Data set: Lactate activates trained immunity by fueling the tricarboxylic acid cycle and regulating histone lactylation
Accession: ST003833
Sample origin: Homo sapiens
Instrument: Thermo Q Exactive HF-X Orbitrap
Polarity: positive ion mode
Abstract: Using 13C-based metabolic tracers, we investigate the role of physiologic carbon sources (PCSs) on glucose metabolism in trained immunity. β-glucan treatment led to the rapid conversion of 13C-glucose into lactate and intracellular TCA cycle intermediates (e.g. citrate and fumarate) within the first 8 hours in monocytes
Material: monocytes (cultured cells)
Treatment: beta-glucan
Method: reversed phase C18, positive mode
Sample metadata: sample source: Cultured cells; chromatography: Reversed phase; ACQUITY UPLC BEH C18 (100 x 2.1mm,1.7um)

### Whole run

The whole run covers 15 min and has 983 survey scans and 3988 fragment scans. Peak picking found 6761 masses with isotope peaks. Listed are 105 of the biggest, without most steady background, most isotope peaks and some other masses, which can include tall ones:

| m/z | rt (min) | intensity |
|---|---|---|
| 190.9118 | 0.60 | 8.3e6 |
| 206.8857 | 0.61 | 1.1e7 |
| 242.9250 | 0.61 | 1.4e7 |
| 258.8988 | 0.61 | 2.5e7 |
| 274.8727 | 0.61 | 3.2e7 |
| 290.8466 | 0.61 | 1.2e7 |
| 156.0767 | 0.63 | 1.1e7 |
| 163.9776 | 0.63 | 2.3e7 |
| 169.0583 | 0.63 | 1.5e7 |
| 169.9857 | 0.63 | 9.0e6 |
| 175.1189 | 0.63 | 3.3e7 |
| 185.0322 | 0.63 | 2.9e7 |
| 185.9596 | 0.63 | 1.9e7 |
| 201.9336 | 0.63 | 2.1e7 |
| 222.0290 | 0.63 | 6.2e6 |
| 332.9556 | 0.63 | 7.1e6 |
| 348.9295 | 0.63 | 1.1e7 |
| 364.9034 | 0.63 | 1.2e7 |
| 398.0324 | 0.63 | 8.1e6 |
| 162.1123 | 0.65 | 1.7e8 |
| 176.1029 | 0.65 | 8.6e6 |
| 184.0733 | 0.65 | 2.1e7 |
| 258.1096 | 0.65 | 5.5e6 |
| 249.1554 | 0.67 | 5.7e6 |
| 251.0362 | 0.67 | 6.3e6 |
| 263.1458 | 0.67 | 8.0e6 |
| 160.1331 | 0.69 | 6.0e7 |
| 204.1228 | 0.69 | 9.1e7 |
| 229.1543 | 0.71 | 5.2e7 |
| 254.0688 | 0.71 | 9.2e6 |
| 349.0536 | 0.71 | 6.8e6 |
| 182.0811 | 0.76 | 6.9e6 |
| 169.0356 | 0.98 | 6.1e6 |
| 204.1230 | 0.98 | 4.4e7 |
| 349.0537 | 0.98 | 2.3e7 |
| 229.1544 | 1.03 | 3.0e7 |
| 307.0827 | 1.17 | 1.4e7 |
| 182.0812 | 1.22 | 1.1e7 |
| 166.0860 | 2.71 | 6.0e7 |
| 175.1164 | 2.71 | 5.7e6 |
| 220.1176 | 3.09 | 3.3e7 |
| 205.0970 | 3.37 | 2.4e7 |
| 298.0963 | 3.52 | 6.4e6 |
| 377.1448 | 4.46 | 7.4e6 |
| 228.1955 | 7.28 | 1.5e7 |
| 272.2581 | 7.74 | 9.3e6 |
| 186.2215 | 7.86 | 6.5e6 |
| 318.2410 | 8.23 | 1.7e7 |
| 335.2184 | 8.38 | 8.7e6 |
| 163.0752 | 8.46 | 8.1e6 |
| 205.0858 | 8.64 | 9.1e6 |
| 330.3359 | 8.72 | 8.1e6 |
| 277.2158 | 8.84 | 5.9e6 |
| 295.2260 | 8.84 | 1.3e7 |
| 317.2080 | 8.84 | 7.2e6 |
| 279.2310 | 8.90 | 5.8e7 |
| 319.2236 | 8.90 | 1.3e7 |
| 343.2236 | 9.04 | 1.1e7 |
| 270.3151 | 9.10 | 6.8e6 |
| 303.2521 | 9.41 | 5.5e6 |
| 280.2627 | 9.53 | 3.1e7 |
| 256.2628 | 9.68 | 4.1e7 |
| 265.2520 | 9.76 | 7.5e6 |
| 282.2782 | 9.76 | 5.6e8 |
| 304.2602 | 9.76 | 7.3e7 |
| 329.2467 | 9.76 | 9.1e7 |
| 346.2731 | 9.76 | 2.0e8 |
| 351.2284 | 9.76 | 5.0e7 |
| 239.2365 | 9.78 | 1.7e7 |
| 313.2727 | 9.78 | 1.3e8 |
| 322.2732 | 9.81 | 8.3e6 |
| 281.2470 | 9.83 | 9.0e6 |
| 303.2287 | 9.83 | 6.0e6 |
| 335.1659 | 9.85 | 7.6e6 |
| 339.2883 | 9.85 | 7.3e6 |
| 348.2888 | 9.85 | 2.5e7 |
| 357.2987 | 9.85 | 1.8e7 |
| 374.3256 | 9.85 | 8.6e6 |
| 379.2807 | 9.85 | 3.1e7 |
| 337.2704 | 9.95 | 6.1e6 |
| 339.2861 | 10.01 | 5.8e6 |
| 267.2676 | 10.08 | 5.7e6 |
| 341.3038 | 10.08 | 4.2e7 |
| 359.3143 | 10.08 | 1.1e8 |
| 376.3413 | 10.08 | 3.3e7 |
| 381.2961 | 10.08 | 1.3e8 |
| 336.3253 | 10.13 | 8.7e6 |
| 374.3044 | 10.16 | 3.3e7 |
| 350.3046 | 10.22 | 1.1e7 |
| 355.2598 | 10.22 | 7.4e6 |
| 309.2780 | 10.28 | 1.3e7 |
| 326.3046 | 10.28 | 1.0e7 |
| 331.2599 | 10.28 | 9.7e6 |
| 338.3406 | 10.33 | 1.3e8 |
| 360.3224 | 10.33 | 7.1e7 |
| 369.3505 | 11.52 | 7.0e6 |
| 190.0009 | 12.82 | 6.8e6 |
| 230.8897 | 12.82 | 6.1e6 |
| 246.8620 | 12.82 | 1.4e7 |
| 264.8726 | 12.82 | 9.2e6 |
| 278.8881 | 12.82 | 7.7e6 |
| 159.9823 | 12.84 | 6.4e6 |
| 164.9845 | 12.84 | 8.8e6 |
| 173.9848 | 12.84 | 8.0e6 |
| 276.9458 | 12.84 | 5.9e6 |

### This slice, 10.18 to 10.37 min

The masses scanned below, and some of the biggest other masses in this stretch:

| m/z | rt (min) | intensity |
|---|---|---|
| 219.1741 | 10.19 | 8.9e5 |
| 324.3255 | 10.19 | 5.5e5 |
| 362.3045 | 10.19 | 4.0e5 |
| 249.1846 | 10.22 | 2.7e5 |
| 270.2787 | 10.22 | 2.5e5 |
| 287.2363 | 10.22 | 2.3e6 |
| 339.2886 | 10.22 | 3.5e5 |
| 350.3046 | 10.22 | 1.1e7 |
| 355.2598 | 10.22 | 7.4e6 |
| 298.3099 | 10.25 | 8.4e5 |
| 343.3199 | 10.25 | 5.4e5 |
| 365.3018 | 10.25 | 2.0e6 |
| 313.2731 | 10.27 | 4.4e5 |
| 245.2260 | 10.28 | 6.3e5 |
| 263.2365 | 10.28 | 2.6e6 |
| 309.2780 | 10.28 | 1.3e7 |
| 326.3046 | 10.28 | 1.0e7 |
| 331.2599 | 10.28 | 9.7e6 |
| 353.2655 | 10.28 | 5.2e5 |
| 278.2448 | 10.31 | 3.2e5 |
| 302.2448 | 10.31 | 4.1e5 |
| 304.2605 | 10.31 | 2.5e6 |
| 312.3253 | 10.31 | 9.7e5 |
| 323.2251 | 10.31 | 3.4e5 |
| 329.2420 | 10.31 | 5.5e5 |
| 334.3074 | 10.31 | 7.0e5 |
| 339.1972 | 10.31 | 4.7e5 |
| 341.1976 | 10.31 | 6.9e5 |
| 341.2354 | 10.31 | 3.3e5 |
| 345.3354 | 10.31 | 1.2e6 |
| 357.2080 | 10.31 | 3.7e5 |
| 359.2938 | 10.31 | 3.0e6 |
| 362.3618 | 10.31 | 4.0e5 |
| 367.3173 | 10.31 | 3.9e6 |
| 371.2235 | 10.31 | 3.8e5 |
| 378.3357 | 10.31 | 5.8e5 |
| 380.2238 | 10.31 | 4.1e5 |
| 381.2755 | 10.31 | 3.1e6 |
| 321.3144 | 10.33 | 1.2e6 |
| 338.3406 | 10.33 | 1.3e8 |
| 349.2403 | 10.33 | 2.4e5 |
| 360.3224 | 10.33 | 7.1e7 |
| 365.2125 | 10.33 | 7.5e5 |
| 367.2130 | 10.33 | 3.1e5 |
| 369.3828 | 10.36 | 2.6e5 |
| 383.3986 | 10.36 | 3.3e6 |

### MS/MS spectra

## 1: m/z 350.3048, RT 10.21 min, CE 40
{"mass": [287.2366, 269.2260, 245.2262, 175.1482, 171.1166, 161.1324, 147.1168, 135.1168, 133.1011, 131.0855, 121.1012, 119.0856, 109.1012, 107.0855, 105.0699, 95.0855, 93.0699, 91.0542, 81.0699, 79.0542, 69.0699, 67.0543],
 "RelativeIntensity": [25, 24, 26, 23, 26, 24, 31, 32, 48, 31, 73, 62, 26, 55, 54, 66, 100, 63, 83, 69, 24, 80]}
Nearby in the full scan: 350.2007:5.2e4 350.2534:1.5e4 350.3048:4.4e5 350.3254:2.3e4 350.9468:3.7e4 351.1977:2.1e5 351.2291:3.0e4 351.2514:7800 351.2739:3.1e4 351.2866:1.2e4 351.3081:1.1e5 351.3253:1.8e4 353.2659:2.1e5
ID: Composition C22H40NO2+; not identified further. Estimated probability 1.00.
Annotated peaks:
  m/z 287.2366 C20H31O+
  m/z 269.2260 C20H29+
  m/z 245.2262 C18H29+
  m/z 175.1482 C13H19+
  m/z 171.1166 C13H15+
  m/z 161.1324 C12H17+
  m/z 147.1168 C11H15+
  m/z 135.1168 C10H15+
  m/z 133.1011 C10H13+
  m/z 131.0855 C10H11+
  m/z 121.1012 C9H13+
  m/z 119.0856 C9H11+
  m/z 109.1012 C8H13+
  m/z 107.0855 C8H11+
  m/z 105.0699 C8H9+
  m/z 95.0855 C7H11+
  m/z 93.0699 C7H9+
  m/z 91.0542 C7H7+
  m/z 81.0699 C6H9+
  m/z 79.0542 C6H7+
  m/z 69.0699 C5H9+
  m/z 67.0543 C5H7+

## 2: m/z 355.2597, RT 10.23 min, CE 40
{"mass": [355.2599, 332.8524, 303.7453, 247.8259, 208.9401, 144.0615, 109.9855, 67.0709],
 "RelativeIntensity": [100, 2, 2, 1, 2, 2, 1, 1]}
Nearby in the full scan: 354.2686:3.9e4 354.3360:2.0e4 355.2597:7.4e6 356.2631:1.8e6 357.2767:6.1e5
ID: Composition C22H36NaO2+; not identified further. Another ion of the same compound would help confirm this.

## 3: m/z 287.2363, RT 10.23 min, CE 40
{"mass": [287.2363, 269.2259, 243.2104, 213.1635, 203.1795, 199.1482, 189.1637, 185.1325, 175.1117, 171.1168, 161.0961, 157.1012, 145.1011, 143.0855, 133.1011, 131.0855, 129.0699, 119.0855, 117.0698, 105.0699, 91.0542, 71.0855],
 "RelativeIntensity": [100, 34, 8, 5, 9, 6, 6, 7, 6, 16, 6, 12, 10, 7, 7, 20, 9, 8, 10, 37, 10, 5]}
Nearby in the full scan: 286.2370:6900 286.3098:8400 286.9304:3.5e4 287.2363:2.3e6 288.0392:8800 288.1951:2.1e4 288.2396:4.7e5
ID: Elutes with scan 1, which has this ion among its fragments, so it may be a piece formed before the scan. Without that clue: Composition C20H31O+; not identified further. Estimated probability 1.00.
Annotated peaks:
  m/z 287.2363 C20H31O+ (precursor)
  m/z 269.2259 C20H29+ (H2O lost)
  m/z 243.2104 C18H27+ (C2H4O lost)
  m/z 213.1635 C16H21+ (C4H10O lost)
  m/z 203.1795 C15H23+ (C5H8O lost)
  m/z 199.1482 C15H19+ (C5H12O lost)
  m/z 189.1637 C14H21+ (C6H10O lost)
  m/z 185.1325 C14H17+
  m/z 175.1117 C12H15O+
  m/z 171.1168 C13H15+
  m/z 161.0961 C11H13O+
  m/z 157.1012 C12H13+
  m/z 145.1011 C11H13+
  m/z 143.0855 C11H11+
  m/z 133.1011 C10H13+
  m/z 131.0855 C10H11+
  m/z 129.0699 C10H9+
  m/z 119.0855 C9H11+
  m/z 117.0698 C9H9+
  m/z 105.0699 C8H9+
  m/z 91.0542 C7H7+
  m/z 71.0855 C5H11+

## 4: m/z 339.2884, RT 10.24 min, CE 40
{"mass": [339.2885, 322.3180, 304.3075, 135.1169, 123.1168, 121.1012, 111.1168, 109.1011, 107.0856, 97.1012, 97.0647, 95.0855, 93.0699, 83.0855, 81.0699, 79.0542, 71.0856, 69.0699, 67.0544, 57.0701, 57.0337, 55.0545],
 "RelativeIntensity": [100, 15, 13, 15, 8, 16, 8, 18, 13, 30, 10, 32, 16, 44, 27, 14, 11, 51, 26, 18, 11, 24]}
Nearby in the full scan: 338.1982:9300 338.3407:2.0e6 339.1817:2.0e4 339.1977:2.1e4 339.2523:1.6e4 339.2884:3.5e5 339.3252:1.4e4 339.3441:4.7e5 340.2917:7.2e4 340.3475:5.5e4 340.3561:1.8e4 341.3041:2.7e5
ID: Likely formula C21H40O4 ([M+H-H2O]+, ion C21H39O3+). Estimated probability 0.96. Likely class: Glycerolipids.
Annotated peaks:
  m/z 339.2885 C21H39O3+ (precursor)
  m/z 135.1169 C10H15+
  m/z 123.1168 C9H15+
  m/z 121.1012 C9H13+
  m/z 111.1168 C8H15+
  m/z 109.1011 C8H13+
  m/z 107.0856 C8H11+
  m/z 97.1012 C7H13+
  m/z 97.0647 C6H9O+
  m/z 95.0855 C7H11+
  m/z 93.0699 C7H9+
  m/z 83.0855 C6H11+
  m/z 81.0699 C6H9+
  m/z 79.0542 C6H7+
  m/z 71.0856 C5H11+
  m/z 69.0699 C5H9+
  m/z 67.0544 C5H7+
  m/z 57.0701 C4H9+
  m/z 57.0337 C3H5O+
  m/z 55.0545 C4H7+

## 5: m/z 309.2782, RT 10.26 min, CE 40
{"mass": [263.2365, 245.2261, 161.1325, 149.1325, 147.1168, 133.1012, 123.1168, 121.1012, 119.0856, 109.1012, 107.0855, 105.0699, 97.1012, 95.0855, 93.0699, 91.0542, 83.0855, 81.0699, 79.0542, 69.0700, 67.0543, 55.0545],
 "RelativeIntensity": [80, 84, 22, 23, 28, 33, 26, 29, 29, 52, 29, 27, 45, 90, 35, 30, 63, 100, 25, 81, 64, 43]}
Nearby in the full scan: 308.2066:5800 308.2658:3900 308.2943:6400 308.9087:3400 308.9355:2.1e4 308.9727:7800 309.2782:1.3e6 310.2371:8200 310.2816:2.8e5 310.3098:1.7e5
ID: Likely formula C20H36O2 ([M+H]+, ion C20H37O2+). Estimated probability 0.70. Likely class: Fatty Acyls.
Annotated peaks:
  m/z 263.2365 C18H31O+ (C2H6O lost)
  m/z 245.2261 C18H29+
  m/z 161.1325 C12H17+
  m/z 149.1325 C11H17+
  m/z 147.1168 C11H15+
  m/z 133.1012 C10H13+
  m/z 123.1168 C9H15+
  m/z 121.1012 C9H13+
  m/z 119.0856 C9H11+
  m/z 109.1012 C8H13+
  m/z 107.0855 C8H11+
  m/z 105.0699 C8H9+
  m/z 97.1012 C7H13+
  m/z 95.0855 C7H11+
  m/z 93.0699 C7H9+
  m/z 91.0542 C7H7+
  m/z 83.0855 C6H11+
  m/z 81.0699 C6H9+
  m/z 79.0542 C6H7+
  m/z 69.0700 C5H9+
  m/z 67.0543 C5H7+
  m/z 55.0545 C4H7+

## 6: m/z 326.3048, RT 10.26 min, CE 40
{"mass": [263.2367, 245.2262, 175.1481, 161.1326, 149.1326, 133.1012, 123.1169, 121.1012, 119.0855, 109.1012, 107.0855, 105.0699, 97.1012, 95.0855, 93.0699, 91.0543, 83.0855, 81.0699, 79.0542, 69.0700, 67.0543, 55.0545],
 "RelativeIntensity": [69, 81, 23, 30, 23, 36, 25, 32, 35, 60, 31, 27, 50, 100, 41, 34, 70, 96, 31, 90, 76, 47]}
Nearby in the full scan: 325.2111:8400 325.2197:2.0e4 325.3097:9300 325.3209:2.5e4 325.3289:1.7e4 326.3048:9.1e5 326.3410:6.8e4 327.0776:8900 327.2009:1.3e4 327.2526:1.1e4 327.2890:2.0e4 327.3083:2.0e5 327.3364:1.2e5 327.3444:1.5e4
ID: Elutes with scan 5, and the two masses fit one molecule, C20H36O2, as [M+H]+ there and [M+NH4]+ here. The ion is then C20H40NO2+.
Annotated peaks:
  m/z 263.2367 C18H31O+
  m/z 245.2262 C18H29+
  m/z 175.1481 C13H19+
  m/z 161.1326 C12H17+
  m/z 149.1326 C11H17+
  m/z 133.1012 C10H13+
  m/z 123.1169 C9H15+
  m/z 121.1012 C9H13+
  m/z 119.0855 C9H11+
  m/z 109.1012 C8H13+
  m/z 107.0855 C8H11+
  m/z 105.0699 C8H9+
  m/z 97.1012 C7H13+
  m/z 95.0855 C7H11+
  m/z 93.0699 C7H9+
  m/z 91.0543 C7H7+
  m/z 83.0855 C6H11+
  m/z 81.0699 C6H9+
  m/z 79.0542 C6H7+
  m/z 69.0700 C5H9+
  m/z 67.0543 C5H7+
  m/z 55.0545 C4H7+

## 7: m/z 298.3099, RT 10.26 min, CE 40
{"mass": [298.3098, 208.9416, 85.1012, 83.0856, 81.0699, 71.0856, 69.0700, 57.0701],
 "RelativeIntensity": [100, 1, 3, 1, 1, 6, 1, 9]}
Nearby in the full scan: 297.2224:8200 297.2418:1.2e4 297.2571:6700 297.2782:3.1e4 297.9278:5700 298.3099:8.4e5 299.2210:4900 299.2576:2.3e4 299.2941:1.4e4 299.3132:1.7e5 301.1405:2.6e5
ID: Composition C19H40NO+; not identified further. Estimated probability 1.00.
Annotated peaks:
  m/z 298.3098 C19H40NO+ (precursor)
  m/z 85.1012 C6H13+
  m/z 83.0856 C6H11+
  m/z 81.0699 C6H9+
  m/z 71.0856 C5H11+
  m/z 69.0700 C5H9+
  m/z 57.0701 C4H9+

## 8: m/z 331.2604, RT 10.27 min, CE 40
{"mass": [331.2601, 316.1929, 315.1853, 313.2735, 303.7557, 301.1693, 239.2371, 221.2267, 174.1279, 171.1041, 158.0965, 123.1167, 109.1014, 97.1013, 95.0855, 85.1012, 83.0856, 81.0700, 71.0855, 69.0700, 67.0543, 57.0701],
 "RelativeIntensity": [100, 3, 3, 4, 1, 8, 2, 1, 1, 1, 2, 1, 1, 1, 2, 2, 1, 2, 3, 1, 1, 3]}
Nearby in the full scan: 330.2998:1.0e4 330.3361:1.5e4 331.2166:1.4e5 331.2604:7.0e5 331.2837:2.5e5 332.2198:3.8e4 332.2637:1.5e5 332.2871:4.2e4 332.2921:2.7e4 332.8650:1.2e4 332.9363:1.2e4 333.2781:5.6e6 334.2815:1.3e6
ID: Appears at about the same time as scan 5, and the two masses fit one molecule, C20H36O2, as [M+H]+ there and [M+Na]+ here. So this ion is probably C20H36NaO2+.

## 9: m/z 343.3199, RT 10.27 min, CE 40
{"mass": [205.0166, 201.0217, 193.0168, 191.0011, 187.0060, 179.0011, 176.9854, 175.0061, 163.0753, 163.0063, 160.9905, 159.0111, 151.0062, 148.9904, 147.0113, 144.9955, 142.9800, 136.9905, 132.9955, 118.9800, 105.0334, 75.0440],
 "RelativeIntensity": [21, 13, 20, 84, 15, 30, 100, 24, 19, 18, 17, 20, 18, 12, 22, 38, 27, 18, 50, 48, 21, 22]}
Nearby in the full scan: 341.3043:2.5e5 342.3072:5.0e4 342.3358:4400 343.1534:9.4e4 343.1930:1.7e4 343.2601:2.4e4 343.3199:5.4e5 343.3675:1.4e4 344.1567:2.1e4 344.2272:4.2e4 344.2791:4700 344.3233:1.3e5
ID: Fragments with one fitting formula: 75.0440 C3H7O2+. No formula scored well. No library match.

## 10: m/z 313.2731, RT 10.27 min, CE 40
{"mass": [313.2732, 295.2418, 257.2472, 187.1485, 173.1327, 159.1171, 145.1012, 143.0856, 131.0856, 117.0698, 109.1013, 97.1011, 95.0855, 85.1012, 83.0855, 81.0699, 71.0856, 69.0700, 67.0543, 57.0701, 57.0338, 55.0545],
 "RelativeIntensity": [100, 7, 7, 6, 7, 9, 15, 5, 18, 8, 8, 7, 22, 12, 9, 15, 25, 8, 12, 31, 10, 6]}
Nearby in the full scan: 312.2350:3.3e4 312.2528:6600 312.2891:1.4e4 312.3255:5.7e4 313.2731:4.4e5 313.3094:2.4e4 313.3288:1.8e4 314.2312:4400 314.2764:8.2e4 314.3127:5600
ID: Composition C19H37O3+; not identified further. Estimated probability 1.00. Likely class: Glycerolipids.
Annotated peaks:
  m/z 313.2732 C19H37O3+ (precursor)
  m/z 257.2472 C16H33O2+ (C3H4O lost)
  m/z 159.1171 C12H15+
  m/z 145.1012 C11H13+
  m/z 131.0856 C10H11+
  m/z 117.0698 C9H9+
  m/z 109.1013 C8H13+
  m/z 97.1011 C7H13+
  m/z 95.0855 C7H11+
  m/z 85.1012 C6H13+
  m/z 83.0855 C6H11+
  m/z 81.0699 C6H9+
  m/z 71.0856 C5H11+
  m/z 69.0700 C5H9+
  m/z 67.0543 C5H7+
  m/z 57.0701 C4H9+
  m/z 57.0338 C3H5O+
  m/z 55.0545 C4H7+

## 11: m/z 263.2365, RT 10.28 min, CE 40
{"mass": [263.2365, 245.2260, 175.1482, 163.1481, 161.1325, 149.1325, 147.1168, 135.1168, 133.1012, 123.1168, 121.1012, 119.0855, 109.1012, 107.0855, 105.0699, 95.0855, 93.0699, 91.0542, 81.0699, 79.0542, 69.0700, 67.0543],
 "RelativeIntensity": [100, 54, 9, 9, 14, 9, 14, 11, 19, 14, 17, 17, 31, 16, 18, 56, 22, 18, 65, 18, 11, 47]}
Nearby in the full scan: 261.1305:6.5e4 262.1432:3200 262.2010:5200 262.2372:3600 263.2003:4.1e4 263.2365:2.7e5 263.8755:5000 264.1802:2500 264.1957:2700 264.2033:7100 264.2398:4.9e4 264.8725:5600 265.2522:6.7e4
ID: Appears at about the same time as scan 5, whose fragments include this mass, so it may be a piece formed before the scan. From this scan alone: Composition C18H31O+; not identified further. Estimated probability 1.00. Likely class: Fatty Acyls.
Annotated peaks:
  m/z 263.2365 C18H31O+ (precursor)
  m/z 245.2260 C18H29+ (H2O lost)
  m/z 175.1482 C13H19+ (C5H12O lost)
  m/z 163.1481 C12H19+
  m/z 161.1325 C12H17+
  m/z 149.1325 C11H17+
  m/z 147.1168 C11H15+
  m/z 135.1168 C10H15+
  m/z 133.1012 C10H13+
  m/z 123.1168 C9H15+
  m/z 121.1012 C9H13+
  m/z 119.0855 C9H11+
  m/z 109.1012 C8H13+
  m/z 107.0855 C8H11+
  m/z 105.0699 C8H9+
  m/z 95.0855 C7H11+
  m/z 93.0699 C7H9+
  m/z 91.0542 C7H7+
  m/z 81.0699 C6H9+
  m/z 79.0542 C6H7+
  m/z 69.0700 C5H9+
  m/z 67.0543 C5H7+

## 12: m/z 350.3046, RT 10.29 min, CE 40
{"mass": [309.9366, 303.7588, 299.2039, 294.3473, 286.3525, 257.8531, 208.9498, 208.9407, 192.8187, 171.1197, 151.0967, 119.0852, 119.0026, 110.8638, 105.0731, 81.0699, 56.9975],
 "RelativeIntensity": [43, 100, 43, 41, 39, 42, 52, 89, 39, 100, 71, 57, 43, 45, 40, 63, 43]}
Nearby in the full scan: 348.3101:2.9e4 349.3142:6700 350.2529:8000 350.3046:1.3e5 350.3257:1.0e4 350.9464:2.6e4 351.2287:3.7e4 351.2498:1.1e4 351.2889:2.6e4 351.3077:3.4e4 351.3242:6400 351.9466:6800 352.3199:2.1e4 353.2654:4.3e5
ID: Best ion formula, uncertain: C22H40NO2+. Some main peaks are unassigned, so the spectrum may be mixed.

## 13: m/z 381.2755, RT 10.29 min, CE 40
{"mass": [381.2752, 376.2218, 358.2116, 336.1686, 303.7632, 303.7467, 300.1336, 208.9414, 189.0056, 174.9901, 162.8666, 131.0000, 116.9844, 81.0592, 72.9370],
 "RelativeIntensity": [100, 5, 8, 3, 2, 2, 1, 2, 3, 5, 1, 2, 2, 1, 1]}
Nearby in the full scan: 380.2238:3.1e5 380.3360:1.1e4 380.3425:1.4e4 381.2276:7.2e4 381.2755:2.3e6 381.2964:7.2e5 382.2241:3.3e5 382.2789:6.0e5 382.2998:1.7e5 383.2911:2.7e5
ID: Best ion formula, uncertain: C24H38NaO2+. Another ion of the same compound would help confirm this.

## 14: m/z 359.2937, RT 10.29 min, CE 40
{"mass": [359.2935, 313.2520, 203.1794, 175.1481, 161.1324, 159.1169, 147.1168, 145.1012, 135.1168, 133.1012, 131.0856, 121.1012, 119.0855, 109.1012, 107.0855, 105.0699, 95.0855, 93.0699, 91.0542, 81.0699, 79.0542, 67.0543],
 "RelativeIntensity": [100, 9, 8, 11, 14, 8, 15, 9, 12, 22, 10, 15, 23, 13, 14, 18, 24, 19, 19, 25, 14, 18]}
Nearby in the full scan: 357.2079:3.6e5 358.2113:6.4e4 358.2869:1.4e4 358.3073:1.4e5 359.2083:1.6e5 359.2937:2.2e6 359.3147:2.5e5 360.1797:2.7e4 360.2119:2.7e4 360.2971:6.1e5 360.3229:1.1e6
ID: Composition C24H39O2+; not identified further. Estimated probability 1.00. Likely class: Fatty Acyls.
Annotated peaks:
  m/z 359.2935 C24H39O2+ (precursor)
  m/z 313.2520 C22H33O+ (C2H6O lost)
  m/z 203.1794 C15H23+
  m/z 175.1481 C13H19+
  m/z 161.1324 C12H17+
  m/z 159.1169 C12H15+
  m/z 147.1168 C11H15+
  m/z 145.1012 C11H13+
  m/z 135.1168 C10H15+
  m/z 133.1012 C10H13+
  m/z 131.0856 C10H11+
  m/z 121.1012 C9H13+
  m/z 119.0855 C9H11+
  m/z 109.1012 C8H13+
  m/z 107.0855 C8H11+
  m/z 105.0699 C8H9+
  m/z 95.0855 C7H11+
  m/z 93.0699 C7H9+
  m/z 91.0542 C7H7+
  m/z 81.0699 C6H9+
  m/z 79.0542 C6H7+
  m/z 67.0543 C5H7+

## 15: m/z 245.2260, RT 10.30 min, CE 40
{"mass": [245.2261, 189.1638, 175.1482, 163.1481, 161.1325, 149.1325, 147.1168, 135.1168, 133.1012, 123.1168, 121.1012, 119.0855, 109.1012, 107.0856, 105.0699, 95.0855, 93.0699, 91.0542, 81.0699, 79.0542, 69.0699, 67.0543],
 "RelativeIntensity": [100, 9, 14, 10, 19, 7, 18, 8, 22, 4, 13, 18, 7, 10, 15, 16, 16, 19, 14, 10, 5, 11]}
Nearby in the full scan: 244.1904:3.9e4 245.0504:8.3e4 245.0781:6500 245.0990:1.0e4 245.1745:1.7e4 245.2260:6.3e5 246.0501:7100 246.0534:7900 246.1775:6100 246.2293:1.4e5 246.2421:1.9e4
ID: Comes out with scan 5, which has this ion among its fragments, so it may be a piece formed before the scan. From this scan alone: Composition C18H29+; not identified further. Estimated probability 1.00.
Annotated peaks:
  m/z 245.2261 C18H29+ (precursor)
  m/z 189.1638 C14H21+ (C4H8 lost)
  m/z 175.1482 C13H19+ (C5H10 lost)
  m/z 163.1481 C12H19+ (C6H10 lost)
  m/z 161.1325 C12H17+ (C6H12 lost)
  m/z 149.1325 C11H17+ (C7H12 lost)
  m/z 147.1168 C11H15+ (C7H14 lost)
  m/z 135.1168 C10H15+
  m/z 133.1012 C10H13+
  m/z 123.1168 C9H15+
  m/z 121.1012 C9H13+
  m/z 119.0855 C9H11+
  m/z 109.1012 C8H13+
  m/z 107.0856 C8H11+
  m/z 105.0699 C8H9+
  m/z 95.0855 C7H11+
  m/z 93.0699 C7H9+
  m/z 91.0542 C7H7+
  m/z 81.0699 C6H9+
  m/z 79.0542 C6H7+
  m/z 69.0699 C5H9+
  m/z 67.0543 C5H7+

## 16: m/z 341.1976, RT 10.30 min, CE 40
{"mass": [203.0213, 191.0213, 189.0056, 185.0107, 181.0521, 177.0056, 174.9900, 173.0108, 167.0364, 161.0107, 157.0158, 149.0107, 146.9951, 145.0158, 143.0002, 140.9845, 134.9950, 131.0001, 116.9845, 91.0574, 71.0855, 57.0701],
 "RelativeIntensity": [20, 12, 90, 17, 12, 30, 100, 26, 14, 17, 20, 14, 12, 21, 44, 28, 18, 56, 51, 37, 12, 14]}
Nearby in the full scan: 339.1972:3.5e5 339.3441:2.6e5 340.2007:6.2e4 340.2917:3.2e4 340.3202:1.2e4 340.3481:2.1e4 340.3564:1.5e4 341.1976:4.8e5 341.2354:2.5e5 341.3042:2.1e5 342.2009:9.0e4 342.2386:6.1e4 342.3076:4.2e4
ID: Fragments with one fitting formula: 71.0855 C5H11+, 57.0701 C4H9+. No formula scored well. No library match. The spectrum may be mixed.

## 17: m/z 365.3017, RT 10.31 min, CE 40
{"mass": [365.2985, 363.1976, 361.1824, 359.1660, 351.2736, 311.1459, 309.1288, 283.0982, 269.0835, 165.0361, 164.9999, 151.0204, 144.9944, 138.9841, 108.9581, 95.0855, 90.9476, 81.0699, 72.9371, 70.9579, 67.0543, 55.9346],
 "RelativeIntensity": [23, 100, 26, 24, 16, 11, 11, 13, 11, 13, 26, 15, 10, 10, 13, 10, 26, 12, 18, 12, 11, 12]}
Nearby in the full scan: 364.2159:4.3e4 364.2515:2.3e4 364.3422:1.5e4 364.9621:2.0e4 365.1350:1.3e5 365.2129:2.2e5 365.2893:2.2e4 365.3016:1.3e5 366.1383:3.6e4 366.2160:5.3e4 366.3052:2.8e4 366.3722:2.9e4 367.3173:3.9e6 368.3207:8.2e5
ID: Fragments with one fitting formula: 95.0855 C7H11+, 81.0699 C6H9+, 67.0543 C5H7+. No formula scored well. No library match. The spectrum may be mixed.

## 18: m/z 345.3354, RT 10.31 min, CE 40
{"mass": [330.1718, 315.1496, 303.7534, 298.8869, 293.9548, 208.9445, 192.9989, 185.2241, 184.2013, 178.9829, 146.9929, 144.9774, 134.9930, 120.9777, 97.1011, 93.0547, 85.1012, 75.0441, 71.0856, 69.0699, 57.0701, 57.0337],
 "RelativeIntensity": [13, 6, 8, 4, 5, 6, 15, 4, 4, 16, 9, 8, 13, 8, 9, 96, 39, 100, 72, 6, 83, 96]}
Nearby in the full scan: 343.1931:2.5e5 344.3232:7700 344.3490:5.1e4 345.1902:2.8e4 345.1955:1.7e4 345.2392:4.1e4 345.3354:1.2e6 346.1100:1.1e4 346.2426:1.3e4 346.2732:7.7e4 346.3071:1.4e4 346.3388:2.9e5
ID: Lipid MG O-18:0 (C21H44O3, [M+H]+), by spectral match. (ether monoacylglycerol).
Annotated peaks:
  m/z 97.1011 C7H13+
  m/z 93.0547 C3H9O3+
  m/z 85.1012 C6H13+
  m/z 75.0441 C3H7O2+
  m/z 71.0856 C5H11+
  m/z 57.0701 C4H9+
  m/z 57.0337 C3H5O+

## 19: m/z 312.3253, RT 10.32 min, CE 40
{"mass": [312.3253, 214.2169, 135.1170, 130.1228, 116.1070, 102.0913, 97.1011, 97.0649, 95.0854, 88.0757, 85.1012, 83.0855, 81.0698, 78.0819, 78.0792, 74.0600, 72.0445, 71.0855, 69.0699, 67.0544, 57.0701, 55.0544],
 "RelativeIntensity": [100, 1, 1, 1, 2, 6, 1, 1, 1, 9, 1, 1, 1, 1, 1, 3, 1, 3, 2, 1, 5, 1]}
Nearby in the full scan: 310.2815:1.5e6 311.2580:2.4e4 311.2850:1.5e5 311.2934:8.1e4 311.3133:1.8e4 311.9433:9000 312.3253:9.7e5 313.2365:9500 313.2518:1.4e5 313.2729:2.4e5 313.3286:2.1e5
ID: [M+H]+ of C20H41NO; a weak lead is Icosanamide, CCCCCCCCCCCCCCCCCCCC(N)=O or something close to it. Estimated probability 0.53. Likely class: Fatty Acyls.
Annotated peaks:
  m/z 312.3253 C20H42NO+ (precursor)
  m/z 214.2169 C13H28NO+ (C7H14 lost)
  m/z 135.1170 C10H15+
  m/z 130.1228 C7H16NO+
  m/z 116.1070 C6H14NO+
  m/z 102.0913 C5H12NO+
  m/z 97.1011 C7H13+
  m/z 97.0649 C6H9O+
  m/z 95.0854 C7H11+
  m/z 88.0757 C4H10NO+
  m/z 85.1012 C6H13+
  m/z 83.0855 C6H11+
  m/z 81.0698 C6H9+
  m/z 74.0600 C3H8NO+
  m/z 72.0445 C3H6NO+
  m/z 71.0855 C5H11+
  m/z 69.0699 C5H9+
  m/z 67.0544 C5H7+
  m/z 57.0701 C4H9+
  m/z 55.0544 C4H7+
Structure candidates for C20H41NO [M+H]+, most likely first:
  Icosanamide, CCCCCCCCCCCCCCCCCCCC(N)=O 0.35
  none of these 0.65

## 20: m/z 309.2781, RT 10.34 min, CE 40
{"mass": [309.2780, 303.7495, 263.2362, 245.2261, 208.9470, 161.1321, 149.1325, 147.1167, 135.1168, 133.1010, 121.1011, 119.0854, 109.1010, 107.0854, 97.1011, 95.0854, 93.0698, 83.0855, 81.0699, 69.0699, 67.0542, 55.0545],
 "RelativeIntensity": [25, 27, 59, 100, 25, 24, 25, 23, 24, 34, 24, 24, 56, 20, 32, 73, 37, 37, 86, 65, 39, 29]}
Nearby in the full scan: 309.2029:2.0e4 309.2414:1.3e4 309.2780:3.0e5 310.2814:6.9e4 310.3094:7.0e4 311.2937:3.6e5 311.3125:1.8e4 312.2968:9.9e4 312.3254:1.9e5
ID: Composition C20H37O2+; not identified further. Estimated probability 1.00. Likely class: Fatty Acyls.
Annotated peaks:
  m/z 309.2780 C20H37O2+ (precursor)
  m/z 263.2362 C18H31O+ (C2H6O lost)
  m/z 245.2261 C18H29+
  m/z 161.1321 C12H17+
  m/z 149.1325 C11H17+
  m/z 147.1167 C11H15+
  m/z 135.1168 C10H15+
  m/z 133.1010 C10H13+
  m/z 121.1011 C9H13+
  m/z 119.0854 C9H11+
  m/z 109.1010 C8H13+
  m/z 107.0854 C8H11+
  m/z 97.1011 C7H13+
  m/z 95.0854 C7H11+
  m/z 93.0698 C7H9+
  m/z 83.0855 C6H11+
  m/z 81.0699 C6H9+
  m/z 69.0699 C5H9+
  m/z 67.0542 C5H7+
  m/z 55.0545 C4H7+

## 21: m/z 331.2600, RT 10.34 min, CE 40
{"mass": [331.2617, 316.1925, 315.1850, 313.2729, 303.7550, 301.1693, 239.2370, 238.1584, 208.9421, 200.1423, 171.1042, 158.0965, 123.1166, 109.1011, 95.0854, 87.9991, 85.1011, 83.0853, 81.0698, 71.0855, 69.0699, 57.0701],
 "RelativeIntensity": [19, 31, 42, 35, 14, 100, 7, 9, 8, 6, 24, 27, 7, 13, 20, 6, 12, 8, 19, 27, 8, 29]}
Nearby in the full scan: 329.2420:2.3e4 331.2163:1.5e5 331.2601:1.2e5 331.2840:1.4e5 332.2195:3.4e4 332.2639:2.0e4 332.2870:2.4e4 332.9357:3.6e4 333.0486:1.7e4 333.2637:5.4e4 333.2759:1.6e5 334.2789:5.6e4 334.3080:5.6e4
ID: Elutes with scan 5, and together they fit one molecule, C20H36O2, as [M+H]+ there and [M+Na]+ here. That would make the ion C20H36NaO2+.

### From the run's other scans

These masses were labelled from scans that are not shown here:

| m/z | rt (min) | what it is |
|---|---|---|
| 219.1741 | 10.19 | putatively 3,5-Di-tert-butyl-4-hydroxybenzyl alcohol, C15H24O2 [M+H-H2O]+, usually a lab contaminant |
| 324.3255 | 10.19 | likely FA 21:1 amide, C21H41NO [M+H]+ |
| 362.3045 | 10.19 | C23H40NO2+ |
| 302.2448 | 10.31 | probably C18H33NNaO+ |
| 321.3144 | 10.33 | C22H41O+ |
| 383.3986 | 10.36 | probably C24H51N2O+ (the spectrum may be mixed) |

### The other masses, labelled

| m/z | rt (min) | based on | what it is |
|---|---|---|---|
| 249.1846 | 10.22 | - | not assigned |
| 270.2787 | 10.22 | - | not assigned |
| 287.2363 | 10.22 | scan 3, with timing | C20H31O+, probably an in-source fragment of the molecule that gives 350.3046 (C22H40NO2+) |
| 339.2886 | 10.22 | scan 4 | probably C21H40O4 [M+H-H2O]+ |
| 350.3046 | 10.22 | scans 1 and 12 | C22H40NO2+ |
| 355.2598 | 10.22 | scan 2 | probably C22H36NaO2+ |
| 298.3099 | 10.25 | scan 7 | C19H40NO+ |
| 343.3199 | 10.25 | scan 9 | not assigned |
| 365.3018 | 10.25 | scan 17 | not assigned |
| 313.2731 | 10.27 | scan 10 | C19H37O3+ |
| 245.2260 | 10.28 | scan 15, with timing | C18H29+, probably an in-source fragment of the molecule that gives 309.2780 (C20H36O2) |
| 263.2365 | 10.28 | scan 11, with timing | C18H31O+, probably an in-source fragment of the molecule that gives 309.2780 (C20H36O2) |
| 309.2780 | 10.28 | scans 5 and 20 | probably C20H36O2 [M+H]+ |
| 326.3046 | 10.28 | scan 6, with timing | probably [M+NH4]+ of the molecule that gives 309.2780 (C20H36O2) |
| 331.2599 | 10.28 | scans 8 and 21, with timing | probably [M+Na]+ of the molecule that gives 309.2780 (C20H36O2) |
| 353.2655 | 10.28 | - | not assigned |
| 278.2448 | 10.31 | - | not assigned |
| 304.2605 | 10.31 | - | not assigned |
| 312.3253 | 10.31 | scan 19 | tentatively Icosanamide or an isomer, C20H41NO [M+H]+ |
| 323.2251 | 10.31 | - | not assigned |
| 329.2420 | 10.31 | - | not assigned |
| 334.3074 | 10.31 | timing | probably [M+Na]+ of the molecule that gives 312.3253 (tentatively Icosanamide or an isomer) |
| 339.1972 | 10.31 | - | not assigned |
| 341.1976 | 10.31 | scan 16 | not assigned |
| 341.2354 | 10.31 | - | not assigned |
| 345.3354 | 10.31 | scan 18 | putatively MG O-18:0, C21H44O3 [M+H]+ |
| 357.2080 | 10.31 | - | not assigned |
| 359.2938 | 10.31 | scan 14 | C24H39O2+ |
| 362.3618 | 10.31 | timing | probably [M+NH4]+ of the molecule that gives 345.3354 (putatively MG O-18:0) |
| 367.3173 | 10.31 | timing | probably [M+Na]+ of the molecule that gives 345.3354 (putatively MG O-18:0) |
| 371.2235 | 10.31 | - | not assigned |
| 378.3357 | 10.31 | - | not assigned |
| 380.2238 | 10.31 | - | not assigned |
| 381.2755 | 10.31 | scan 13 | tentatively C24H38NaO2+ |
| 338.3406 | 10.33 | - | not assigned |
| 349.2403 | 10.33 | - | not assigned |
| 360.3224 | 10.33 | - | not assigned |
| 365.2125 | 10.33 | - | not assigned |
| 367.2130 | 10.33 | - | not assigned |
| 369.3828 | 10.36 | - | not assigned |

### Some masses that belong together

- At 10.28 min, 5 masses probably come from one molecule, C20H36O2: 309.2780 [M+H]+, 331.2599 [M+Na]+, 326.3046 [M+NH4]+, 245.2260 fragment and 263.2365 fragment.
- At 10.31 min, 3 masses probably come from one molecule, putatively MG O-18:0 (C21H44O3): 345.3354 [M+H]+, 367.3173 [M+Na]+ and 362.3618 [M+NH4]+.
- At 10.31 min, 2 masses probably come from one molecule, tentatively Icosanamide or an isomer (C20H41NO): 312.3253 [M+H]+ and 334.3074 [M+Na]+.